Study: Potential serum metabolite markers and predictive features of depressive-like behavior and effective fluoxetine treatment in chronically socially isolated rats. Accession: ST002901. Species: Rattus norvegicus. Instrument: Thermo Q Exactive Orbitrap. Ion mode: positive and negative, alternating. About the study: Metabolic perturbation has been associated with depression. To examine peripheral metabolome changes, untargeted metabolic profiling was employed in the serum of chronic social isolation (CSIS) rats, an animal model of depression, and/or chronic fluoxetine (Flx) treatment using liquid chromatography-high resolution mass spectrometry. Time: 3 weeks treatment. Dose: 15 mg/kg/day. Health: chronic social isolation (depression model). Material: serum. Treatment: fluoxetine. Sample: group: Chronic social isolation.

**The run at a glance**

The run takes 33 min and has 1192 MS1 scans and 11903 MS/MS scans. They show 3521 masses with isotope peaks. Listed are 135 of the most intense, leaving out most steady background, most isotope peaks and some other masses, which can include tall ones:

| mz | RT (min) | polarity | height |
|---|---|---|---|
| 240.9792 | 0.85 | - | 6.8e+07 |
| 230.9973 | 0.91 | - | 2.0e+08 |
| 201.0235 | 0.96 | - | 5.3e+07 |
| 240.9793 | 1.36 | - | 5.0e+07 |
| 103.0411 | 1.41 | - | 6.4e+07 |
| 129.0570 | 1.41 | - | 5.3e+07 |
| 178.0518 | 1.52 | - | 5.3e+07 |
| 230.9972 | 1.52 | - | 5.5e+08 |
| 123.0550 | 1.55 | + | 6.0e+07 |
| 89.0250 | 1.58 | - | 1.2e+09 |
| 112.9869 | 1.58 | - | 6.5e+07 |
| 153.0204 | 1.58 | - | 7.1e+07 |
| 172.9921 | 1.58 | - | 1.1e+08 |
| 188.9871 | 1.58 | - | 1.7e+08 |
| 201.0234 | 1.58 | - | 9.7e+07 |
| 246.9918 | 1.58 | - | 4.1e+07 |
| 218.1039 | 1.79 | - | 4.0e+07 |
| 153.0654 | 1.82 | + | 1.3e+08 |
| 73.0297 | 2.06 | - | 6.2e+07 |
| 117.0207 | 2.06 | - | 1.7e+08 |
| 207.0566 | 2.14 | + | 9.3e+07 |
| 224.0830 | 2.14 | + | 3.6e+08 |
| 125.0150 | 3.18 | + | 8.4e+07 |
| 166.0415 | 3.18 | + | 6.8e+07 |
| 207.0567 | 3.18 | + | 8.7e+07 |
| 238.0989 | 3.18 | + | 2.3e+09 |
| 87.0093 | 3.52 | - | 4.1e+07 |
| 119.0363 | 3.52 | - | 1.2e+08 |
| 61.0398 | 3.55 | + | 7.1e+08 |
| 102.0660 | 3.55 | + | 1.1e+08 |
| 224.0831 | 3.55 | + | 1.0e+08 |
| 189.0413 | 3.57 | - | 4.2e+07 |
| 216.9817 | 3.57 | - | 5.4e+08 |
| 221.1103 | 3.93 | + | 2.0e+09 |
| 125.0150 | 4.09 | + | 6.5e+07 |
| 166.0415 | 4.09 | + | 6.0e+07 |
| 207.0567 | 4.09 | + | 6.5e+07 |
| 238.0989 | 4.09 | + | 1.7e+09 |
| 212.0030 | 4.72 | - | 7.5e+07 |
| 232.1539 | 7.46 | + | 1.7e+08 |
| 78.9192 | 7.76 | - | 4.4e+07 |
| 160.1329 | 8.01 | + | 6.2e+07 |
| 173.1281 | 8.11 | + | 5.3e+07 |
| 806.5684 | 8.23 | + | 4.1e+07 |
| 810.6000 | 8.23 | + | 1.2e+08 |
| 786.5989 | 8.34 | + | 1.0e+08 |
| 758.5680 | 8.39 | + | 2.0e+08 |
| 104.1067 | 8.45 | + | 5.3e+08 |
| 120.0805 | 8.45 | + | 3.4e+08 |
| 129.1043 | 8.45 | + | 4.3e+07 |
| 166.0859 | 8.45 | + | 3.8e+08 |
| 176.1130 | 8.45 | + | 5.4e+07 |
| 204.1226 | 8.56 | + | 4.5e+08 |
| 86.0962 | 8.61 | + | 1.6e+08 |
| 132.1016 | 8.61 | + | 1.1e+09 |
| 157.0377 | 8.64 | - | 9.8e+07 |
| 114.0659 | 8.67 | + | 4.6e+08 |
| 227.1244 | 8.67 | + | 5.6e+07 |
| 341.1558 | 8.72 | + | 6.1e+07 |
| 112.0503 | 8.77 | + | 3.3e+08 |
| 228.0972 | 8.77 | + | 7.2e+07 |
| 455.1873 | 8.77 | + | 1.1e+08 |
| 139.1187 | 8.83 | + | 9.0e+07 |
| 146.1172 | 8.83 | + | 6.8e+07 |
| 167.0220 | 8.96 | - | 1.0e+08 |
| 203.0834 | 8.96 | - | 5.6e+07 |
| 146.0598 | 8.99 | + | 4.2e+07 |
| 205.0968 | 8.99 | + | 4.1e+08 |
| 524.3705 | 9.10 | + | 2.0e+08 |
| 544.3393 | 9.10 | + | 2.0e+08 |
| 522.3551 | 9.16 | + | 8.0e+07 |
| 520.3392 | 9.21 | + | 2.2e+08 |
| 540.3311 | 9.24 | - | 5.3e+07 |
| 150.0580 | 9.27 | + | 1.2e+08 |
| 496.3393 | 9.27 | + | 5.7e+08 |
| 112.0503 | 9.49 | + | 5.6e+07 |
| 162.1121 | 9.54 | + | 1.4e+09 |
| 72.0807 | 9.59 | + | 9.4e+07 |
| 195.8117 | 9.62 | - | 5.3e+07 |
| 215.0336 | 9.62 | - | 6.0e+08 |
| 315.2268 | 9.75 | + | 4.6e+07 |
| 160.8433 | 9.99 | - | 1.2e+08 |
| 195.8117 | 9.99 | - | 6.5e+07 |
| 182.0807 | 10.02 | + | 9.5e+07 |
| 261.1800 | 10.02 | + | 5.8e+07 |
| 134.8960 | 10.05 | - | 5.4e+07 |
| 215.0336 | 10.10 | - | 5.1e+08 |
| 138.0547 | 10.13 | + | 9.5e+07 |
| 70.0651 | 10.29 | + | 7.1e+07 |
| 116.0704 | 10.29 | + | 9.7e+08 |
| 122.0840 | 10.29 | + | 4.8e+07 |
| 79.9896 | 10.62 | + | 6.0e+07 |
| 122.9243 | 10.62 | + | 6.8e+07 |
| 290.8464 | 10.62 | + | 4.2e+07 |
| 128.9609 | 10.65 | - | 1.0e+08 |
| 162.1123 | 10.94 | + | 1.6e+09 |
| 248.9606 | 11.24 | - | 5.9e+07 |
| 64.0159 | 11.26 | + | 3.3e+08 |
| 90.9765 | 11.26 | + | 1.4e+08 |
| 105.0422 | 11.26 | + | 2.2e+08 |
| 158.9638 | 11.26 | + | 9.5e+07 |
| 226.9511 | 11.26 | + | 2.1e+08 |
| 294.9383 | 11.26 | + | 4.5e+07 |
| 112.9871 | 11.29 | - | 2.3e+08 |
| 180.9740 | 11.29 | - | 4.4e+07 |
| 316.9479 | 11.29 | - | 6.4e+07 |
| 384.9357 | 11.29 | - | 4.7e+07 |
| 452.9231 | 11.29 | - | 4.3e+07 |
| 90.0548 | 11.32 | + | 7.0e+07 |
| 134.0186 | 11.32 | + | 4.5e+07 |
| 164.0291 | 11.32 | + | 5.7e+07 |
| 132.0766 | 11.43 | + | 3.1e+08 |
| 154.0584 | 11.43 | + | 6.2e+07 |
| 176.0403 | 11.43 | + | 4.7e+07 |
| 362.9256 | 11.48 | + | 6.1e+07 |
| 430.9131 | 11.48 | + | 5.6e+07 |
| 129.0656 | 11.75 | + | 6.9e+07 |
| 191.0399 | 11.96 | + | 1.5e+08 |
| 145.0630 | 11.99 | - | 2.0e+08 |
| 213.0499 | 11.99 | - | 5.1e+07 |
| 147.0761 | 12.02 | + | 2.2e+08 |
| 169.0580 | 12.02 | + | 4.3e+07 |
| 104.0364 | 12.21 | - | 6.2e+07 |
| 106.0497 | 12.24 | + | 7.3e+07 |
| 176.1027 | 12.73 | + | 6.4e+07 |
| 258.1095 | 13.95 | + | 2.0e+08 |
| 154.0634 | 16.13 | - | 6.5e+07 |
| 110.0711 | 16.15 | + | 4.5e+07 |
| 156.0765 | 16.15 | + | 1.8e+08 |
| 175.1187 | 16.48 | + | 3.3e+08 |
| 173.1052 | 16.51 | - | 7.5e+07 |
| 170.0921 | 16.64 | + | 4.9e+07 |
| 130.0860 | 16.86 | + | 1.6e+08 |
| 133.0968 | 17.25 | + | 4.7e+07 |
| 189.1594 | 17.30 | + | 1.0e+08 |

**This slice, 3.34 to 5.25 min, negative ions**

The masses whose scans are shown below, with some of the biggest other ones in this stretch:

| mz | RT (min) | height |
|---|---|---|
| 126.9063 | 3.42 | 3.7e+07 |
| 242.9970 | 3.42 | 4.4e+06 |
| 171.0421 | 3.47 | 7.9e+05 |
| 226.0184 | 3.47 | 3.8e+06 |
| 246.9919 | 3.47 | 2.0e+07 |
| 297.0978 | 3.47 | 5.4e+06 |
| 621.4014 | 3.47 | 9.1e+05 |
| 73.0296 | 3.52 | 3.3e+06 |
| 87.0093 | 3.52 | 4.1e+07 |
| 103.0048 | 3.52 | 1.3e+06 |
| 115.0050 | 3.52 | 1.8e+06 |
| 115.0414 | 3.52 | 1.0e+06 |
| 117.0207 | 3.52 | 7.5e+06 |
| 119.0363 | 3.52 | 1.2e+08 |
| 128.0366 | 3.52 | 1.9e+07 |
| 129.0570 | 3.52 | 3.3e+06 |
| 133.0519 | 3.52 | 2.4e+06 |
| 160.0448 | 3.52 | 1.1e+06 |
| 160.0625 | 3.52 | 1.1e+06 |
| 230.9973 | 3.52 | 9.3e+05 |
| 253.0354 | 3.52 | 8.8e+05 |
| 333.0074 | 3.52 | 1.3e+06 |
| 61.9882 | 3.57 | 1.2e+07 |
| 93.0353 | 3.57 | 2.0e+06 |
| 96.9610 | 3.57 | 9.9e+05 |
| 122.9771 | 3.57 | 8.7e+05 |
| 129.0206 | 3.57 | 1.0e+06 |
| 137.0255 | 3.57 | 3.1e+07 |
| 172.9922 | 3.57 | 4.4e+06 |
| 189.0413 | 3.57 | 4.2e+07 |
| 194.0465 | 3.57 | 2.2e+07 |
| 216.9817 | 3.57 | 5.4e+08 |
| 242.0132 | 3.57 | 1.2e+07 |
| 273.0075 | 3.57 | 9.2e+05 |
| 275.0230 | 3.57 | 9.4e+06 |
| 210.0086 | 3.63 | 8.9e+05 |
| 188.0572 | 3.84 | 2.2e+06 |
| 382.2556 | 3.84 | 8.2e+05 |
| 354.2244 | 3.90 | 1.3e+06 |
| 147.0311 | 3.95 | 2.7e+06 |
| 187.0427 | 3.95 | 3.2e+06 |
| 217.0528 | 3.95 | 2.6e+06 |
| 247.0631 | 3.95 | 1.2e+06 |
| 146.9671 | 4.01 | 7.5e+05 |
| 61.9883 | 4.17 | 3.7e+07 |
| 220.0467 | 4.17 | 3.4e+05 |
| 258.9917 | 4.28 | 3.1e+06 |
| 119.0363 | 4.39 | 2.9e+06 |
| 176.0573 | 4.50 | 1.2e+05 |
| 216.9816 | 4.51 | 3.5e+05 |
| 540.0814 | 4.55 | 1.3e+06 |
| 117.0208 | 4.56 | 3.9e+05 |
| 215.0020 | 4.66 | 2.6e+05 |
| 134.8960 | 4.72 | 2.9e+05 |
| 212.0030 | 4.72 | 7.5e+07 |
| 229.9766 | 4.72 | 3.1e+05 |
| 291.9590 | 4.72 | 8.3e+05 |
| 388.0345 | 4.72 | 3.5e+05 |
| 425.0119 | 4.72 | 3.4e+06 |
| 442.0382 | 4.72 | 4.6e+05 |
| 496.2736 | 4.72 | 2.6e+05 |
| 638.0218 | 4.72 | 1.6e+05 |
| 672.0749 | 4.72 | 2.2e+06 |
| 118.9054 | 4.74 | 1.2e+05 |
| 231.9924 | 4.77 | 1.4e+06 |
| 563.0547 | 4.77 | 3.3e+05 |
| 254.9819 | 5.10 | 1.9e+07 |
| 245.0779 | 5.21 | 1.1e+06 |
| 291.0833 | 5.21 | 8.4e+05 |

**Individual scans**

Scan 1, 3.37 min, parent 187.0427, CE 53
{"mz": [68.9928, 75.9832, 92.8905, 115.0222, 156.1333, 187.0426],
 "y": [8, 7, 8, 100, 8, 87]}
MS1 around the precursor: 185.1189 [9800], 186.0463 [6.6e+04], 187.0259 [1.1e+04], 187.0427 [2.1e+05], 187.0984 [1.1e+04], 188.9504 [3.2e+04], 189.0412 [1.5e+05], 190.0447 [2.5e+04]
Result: Formula candidates: C8H11O3S-, score 0.36.

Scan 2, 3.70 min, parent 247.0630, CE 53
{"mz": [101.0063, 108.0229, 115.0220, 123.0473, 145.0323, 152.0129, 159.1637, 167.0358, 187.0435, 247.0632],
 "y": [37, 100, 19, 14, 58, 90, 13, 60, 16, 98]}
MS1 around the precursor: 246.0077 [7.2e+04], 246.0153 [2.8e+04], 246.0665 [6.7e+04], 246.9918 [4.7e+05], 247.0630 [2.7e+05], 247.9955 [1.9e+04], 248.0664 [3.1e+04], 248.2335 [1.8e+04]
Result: Neutral losses: C6H10O4 to 101.0063. The spectrum may be mixed.

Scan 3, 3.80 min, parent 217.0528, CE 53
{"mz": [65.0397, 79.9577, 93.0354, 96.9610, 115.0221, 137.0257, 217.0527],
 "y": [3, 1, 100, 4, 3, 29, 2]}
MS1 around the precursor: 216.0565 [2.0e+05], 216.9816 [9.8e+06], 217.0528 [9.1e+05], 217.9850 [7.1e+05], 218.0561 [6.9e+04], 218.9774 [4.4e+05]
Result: Formula candidates: C9H13O4S-, score 0.14. The spectrum may be mixed.

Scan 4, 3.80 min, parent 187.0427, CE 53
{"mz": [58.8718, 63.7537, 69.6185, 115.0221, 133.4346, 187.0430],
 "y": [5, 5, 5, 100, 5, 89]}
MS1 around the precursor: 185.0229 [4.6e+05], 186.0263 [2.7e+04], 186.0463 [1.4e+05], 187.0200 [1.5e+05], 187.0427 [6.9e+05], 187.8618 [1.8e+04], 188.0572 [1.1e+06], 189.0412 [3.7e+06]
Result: C8H11O3S-; most likely C8H12O3S as [M-H]-. No structure assigned. This scan alone may not settle the call. Estimated probability 0.78.
Assigned peaks:
- 115.0221 = C5H7OS- (C3H4O2 lost)
- 187.0430 = precursor

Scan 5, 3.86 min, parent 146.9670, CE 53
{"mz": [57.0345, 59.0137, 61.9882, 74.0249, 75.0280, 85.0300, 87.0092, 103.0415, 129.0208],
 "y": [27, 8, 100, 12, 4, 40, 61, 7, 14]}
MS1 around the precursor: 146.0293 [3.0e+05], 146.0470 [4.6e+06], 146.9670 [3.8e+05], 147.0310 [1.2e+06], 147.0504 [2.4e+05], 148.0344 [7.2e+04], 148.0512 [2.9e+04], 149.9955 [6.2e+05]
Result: Unassigned. The spectrum may be mixed.

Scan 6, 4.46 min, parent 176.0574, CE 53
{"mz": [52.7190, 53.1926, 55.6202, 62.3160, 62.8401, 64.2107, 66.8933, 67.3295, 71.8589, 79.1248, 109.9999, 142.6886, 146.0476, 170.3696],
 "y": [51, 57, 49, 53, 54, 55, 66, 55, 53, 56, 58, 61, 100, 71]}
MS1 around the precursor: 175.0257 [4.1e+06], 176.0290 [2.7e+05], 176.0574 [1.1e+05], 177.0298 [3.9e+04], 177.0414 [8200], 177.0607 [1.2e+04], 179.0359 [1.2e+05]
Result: Best ion formula, uncertain: C7H6N5O-. Much of the strong signal is not assigned to this ion. The spectrum may be mixed.

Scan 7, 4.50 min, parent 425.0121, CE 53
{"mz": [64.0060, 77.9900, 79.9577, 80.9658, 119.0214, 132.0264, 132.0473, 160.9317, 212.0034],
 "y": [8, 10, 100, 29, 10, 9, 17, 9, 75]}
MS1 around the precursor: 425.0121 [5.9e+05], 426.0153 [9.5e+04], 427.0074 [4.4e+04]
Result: Best ion formula, uncertain: C16H13N2O8S2-. Estimated probability 0.81.
Assigned peaks:
- 80.9658 = HO3S-
- 212.0034 = C8H6NO4S-

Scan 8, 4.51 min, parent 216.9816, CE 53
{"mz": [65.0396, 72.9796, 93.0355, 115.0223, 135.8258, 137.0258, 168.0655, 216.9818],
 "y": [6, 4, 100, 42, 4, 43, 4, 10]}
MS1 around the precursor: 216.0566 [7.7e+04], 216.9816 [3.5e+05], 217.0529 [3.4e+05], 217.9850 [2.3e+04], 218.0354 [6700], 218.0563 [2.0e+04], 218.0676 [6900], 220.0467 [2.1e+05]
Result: Best ion formula, uncertain: C7H5O6S-. Estimated probability 0.82. Likely class: Organic sulfuric acids and derivatives. The spectrum may be mixed.
Assigned peaks:
- 65.0396 = C5H5-
- 93.0355 = C6H5O-
- 137.0258 = C7H5O3- (SO3 lost)
- 216.9818 = precursor

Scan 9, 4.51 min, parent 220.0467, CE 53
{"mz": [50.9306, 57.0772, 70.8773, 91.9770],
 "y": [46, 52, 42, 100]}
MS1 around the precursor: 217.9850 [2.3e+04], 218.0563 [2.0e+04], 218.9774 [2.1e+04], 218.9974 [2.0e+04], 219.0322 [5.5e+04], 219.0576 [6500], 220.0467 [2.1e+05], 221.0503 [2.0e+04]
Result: Likely inorganic or metal-containing ion. Estimated probability 0.65.

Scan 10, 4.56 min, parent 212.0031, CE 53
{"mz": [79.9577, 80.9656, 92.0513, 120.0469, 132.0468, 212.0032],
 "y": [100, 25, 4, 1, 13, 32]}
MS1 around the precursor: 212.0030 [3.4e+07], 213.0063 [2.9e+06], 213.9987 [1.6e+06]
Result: Tentatively Indoxyl sulfate, O=S(=O)(O)Oc1c[nH]c2ccccc12 (C8H7NO4S, [M-H]-). Estimated probability 0.64. Likely class: Organic sulfuric acids and derivatives.
Assigned peaks:
- 80.9656 = HO3S-
- 132.0468 = C8H6NO- (SO3 lost)
- 212.0032 = precursor
Structure candidates for C8H7NO4S [M-H]-, most likely first:
- Indoxyl sulfate, O=S(=O)(O)Oc1c[nH]c2ccccc12 0.64
- O=S(=O)(O)Oc1ccc2[nH]ccc2c1 (in silico) 0.03
- other 0.33

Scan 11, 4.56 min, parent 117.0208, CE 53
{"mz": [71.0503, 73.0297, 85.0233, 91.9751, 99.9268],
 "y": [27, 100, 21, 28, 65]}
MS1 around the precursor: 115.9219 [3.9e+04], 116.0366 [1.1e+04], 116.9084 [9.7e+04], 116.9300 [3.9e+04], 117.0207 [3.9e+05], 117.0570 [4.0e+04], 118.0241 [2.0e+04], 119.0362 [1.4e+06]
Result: No confident match or formula.

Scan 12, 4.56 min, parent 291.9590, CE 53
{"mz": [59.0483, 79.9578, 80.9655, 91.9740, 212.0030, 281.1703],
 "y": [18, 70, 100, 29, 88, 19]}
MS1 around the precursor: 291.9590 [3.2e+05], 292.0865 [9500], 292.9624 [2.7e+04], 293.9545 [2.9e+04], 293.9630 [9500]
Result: Likely inorganic or metal-containing ion. Estimated probability 0.80.

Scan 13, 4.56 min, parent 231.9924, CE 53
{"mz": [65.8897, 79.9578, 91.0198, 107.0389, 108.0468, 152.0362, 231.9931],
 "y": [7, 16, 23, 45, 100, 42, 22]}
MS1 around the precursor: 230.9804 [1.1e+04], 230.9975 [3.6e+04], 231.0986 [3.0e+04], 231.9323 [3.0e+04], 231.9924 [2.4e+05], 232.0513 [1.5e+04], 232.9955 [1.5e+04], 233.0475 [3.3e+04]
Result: C7H6NO6S-; most likely C7H7NO6S as [M-H]-. No structure assigned. Estimated probability 0.98.
Assigned peaks:
- 107.0389 = C6H5NO-•
- 152.0362 = C7H6NO3- (SO3 lost)
- 231.9931 = precursor
Structure candidates for C7H7NO6S [M-H]-, most likely first:
- Nc1cc(C(=O)O)ccc1OS(=O)(=O)O (in silico) 0.06
- 3-amino-2-hydroxy-5-sulfobenzoic acid, Nc1cc(S(=O)(=O)O)cc(C(=O)O)c1O 0.06
- Nc1ccc(C(=O)O)cc1OS(=O)(=O)O (in silico) 0.06
- other 0.82

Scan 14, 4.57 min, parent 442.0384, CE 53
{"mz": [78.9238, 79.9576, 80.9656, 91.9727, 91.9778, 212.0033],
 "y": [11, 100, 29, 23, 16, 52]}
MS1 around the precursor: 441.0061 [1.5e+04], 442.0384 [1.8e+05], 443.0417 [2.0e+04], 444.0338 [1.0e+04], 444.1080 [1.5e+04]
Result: Likely inorganic or metal-containing ion. Estimated probability 0.80.

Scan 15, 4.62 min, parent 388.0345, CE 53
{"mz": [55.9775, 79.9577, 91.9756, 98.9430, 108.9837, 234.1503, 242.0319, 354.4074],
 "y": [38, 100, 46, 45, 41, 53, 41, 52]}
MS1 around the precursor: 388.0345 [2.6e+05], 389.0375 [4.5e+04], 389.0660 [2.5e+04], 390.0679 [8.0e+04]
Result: Likely inorganic or metal-containing ion. Estimated probability 0.65.

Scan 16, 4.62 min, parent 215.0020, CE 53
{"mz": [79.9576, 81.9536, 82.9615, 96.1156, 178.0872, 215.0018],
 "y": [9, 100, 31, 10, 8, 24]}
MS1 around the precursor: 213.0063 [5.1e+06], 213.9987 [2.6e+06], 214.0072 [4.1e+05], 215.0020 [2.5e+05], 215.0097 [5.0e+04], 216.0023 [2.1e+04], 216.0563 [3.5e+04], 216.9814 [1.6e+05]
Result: Likely inorganic or metal-containing ion. Estimated probability 0.65.

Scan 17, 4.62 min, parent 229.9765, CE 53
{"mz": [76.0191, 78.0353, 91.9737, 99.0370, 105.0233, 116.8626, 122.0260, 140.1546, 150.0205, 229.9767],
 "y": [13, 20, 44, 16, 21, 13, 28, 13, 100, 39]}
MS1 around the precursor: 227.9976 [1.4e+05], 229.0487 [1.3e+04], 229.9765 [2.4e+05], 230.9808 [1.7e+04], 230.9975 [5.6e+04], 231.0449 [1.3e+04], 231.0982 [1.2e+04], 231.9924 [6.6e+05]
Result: Best ion formula, uncertain: C7H4NO6S-. Estimated probability 0.79.
Assigned peaks:
- 78.0353 = C5H4N-
- 122.0260 = C6H4NO2-
- 150.0205 = C7H4NO3- (SO3 lost)
- 229.9767 = precursor
Structure candidates for C7H5NO6S [M-H]-, most likely first:
- O=S(=O)(O)Oc1ccc2oc(O)nc2c1 (in silico) 0.07
- O=c1[nH]c2ccc(OS(=O)(=O)O)cc2o1 (in silico) 0.05
- other 0.88

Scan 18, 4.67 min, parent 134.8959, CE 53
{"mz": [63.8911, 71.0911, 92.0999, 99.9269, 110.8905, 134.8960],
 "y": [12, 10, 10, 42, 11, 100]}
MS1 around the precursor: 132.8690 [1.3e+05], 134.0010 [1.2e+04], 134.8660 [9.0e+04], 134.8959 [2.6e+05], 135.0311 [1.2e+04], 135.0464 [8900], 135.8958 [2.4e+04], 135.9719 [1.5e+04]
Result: Likely inorganic or metal-containing ion. Estimated probability 0.65.

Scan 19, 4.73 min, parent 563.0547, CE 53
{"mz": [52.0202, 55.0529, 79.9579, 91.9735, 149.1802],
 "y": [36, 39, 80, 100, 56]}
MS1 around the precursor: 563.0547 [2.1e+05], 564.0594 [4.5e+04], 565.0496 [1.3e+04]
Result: Likely inorganic or metal-containing ion. This scan alone may not settle the call. Estimated probability 0.78.

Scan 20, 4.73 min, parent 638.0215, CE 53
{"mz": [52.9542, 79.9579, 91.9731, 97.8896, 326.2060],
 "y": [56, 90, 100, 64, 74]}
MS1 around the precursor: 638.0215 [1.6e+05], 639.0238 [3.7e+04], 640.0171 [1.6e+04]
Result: Likely inorganic or metal-containing ion. Estimated probability 0.65.

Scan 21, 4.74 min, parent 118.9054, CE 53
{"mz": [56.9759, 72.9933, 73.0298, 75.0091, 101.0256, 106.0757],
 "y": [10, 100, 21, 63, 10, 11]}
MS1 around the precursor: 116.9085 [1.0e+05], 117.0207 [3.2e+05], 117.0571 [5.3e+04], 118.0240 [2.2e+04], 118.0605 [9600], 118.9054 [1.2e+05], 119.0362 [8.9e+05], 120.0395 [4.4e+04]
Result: No confident match or formula. The spectrum may be mixed.

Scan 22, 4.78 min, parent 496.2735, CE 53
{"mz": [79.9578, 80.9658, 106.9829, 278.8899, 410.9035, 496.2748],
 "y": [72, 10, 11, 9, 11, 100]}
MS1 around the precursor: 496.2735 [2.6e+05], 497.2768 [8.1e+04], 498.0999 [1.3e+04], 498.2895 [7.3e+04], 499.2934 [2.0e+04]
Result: C26H42NO6S-; most likely C26H43NO6S as [M-H]-. No structure assigned. Estimated probability 0.75.
Assigned peaks:
- 80.9658 = HO3S-
- 496.2748 = precursor
Structure candidates for C26H43NO6S [M-H]-, most likely first:
- O=C(CCCCCCCCCCCCCCCCc1ccc2c(c1)OCO2)NCCS(=O)(=O)O (in silico) 0.10
- other 0.90

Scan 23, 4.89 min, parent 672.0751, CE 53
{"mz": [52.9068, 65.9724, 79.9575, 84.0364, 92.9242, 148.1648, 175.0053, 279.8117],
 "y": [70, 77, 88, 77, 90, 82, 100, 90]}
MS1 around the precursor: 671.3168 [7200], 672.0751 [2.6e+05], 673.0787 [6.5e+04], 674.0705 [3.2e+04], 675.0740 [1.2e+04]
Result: Likely inorganic or metal-containing ion. Estimated probability 0.65.

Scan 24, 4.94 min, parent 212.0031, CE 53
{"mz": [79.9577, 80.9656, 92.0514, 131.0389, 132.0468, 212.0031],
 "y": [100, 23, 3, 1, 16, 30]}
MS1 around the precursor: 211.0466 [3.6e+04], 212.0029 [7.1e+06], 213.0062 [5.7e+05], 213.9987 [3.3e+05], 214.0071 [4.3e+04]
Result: Tentatively Indoxyl sulfate, O=S(=O)(O)Oc1c[nH]c2ccccc12 (C8H7NO4S, [M-H]-). Estimated probability 0.64. Likely class: Organic sulfuric acids and derivatives.
Assigned peaks:
- 80.9656 = HO3S-
- 132.0468 = C8H6NO- (SO3 lost)
- 212.0031 = precursor
Structure candidates for C8H7NO4S [M-H]-, most likely first:
- Indoxyl sulfate, O=S(=O)(O)Oc1c[nH]c2ccccc12 0.64
- O=S(=O)(O)Oc1ccc2[nH]ccc2c1 (in silico) 0.03
- other 0.33

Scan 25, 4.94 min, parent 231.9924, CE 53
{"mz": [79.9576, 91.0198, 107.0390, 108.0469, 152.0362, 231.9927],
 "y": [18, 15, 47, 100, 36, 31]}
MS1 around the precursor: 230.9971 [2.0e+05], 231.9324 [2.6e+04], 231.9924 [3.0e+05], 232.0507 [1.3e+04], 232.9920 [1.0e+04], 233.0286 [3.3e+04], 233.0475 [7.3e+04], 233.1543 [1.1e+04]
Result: C7H6NO6S-; most likely C7H7NO6S as [M-H]-. No structure assigned. Estimated probability 0.98.
Assigned peaks:
- 107.0390 = C6H5NO-•
- 152.0362 = C7H6NO3- (SO3 lost)
- 231.9927 = precursor
Structure candidates for C7H7NO6S [M-H]-, most likely first:
- Nc1cc(C(=O)O)ccc1OS(=O)(=O)O (in silico) 0.06
- 3-amino-2-hydroxy-5-sulfobenzoic acid, Nc1cc(S(=O)(=O)O)cc(C(=O)O)c1O 0.06
- Nc1ccc(C(=O)O)cc1OS(=O)(=O)O (in silico) 0.06
- other 0.82

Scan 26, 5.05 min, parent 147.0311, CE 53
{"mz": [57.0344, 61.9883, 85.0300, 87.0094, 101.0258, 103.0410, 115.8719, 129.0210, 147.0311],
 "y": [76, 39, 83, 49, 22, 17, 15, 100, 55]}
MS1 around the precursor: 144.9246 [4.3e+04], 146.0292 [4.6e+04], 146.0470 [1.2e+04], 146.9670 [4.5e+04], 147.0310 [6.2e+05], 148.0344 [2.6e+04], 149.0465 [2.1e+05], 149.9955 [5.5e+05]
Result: The ion is C5H7O5-. Estimated probability 0.92.
Assigned peaks:
- 57.0344 = C3H5O- (C2H2O4 lost)
- 85.0300 = C4H5O2- (CH2O3 lost)
- 87.0094 = C3H3O3- (C2H4O2 lost)
- 103.0410 = C4H7O3- (CO2 lost)
- 147.0311 = precursor

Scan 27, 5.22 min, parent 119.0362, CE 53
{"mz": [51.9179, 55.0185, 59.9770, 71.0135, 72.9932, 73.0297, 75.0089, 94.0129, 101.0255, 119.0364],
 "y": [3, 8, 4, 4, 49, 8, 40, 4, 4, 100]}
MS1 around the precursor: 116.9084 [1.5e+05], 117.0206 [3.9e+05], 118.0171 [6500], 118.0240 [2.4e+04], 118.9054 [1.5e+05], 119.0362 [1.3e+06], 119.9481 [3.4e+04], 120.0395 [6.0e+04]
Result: No confident match or formula.

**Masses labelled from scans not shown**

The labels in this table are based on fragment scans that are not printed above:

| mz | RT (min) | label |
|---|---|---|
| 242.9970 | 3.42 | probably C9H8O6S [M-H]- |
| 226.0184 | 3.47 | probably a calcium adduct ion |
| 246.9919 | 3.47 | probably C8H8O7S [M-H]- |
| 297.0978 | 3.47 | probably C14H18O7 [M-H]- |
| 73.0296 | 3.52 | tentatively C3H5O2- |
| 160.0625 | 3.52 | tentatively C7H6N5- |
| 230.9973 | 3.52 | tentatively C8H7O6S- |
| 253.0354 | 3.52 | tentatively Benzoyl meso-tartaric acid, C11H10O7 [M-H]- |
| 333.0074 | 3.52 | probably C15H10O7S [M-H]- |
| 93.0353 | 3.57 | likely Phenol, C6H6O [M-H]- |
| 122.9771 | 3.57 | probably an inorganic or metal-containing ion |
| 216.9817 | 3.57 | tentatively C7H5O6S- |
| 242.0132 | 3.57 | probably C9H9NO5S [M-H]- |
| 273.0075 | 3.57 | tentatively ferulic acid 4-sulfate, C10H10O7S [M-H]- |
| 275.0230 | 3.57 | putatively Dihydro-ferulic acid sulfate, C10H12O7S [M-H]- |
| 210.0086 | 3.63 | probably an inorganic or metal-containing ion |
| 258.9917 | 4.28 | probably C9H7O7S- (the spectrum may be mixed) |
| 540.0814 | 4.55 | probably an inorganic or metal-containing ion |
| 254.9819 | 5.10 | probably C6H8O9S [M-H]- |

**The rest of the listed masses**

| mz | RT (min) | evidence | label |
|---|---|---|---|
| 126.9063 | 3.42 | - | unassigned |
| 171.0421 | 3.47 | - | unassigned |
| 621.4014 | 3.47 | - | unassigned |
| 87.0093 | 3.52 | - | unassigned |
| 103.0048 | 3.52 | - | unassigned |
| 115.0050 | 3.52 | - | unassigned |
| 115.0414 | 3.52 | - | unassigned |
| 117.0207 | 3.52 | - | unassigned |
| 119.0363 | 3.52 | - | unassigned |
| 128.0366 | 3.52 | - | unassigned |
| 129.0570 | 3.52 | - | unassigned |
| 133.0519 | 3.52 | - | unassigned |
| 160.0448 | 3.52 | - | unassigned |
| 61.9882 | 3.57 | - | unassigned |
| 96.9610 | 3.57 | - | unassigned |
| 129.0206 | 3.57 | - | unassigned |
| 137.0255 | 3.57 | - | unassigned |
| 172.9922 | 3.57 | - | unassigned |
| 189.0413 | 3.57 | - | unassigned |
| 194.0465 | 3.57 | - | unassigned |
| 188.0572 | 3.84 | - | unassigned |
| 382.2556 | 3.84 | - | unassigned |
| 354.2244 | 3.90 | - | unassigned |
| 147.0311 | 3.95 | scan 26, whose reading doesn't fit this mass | unassigned |
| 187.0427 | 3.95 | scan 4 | probably C8H12O3S [M-H]- |
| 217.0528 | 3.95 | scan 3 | unassigned |
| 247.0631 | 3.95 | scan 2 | unassigned |
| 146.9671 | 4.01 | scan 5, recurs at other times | unassigned (perhaps background, or a peak's tail) |
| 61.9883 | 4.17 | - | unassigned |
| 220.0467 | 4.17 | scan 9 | probably an inorganic or metal-containing ion |
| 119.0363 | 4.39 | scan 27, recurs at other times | unassigned (perhaps background, or a peak's tail) |
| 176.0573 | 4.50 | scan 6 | tentatively C7H6N5O- (the spectrum may be mixed) |
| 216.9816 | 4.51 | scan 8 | tentatively C7H5O6S- (the spectrum may be mixed) |
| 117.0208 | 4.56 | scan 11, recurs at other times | unassigned (perhaps background, or a peak's tail) |
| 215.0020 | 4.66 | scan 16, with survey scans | probably an isotope peak of 212.0030 |
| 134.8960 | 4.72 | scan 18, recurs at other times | probably an inorganic or metal-containing ion (perhaps background, or a peak's tail) |
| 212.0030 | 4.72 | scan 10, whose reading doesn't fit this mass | unassigned |
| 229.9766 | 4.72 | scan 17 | tentatively C7H4NO6S- |
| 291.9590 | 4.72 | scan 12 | probably an inorganic or metal-containing ion |
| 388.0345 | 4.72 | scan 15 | probably an inorganic or metal-containing ion |
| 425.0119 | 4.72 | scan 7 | tentatively C16H13N2O8S2- |
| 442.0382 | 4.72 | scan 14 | probably an inorganic or metal-containing ion |
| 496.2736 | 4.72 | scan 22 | probably C26H43NO6S [M-H]- |
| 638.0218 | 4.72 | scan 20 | probably an inorganic or metal-containing ion |
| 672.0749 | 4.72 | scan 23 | probably an inorganic or metal-containing ion |
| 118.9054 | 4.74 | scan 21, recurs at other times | unassigned (perhaps background, or a peak's tail) |
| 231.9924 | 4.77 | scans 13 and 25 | probably C7H7NO6S [M-H]- |
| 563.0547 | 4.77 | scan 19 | probably an inorganic or metal-containing ion |
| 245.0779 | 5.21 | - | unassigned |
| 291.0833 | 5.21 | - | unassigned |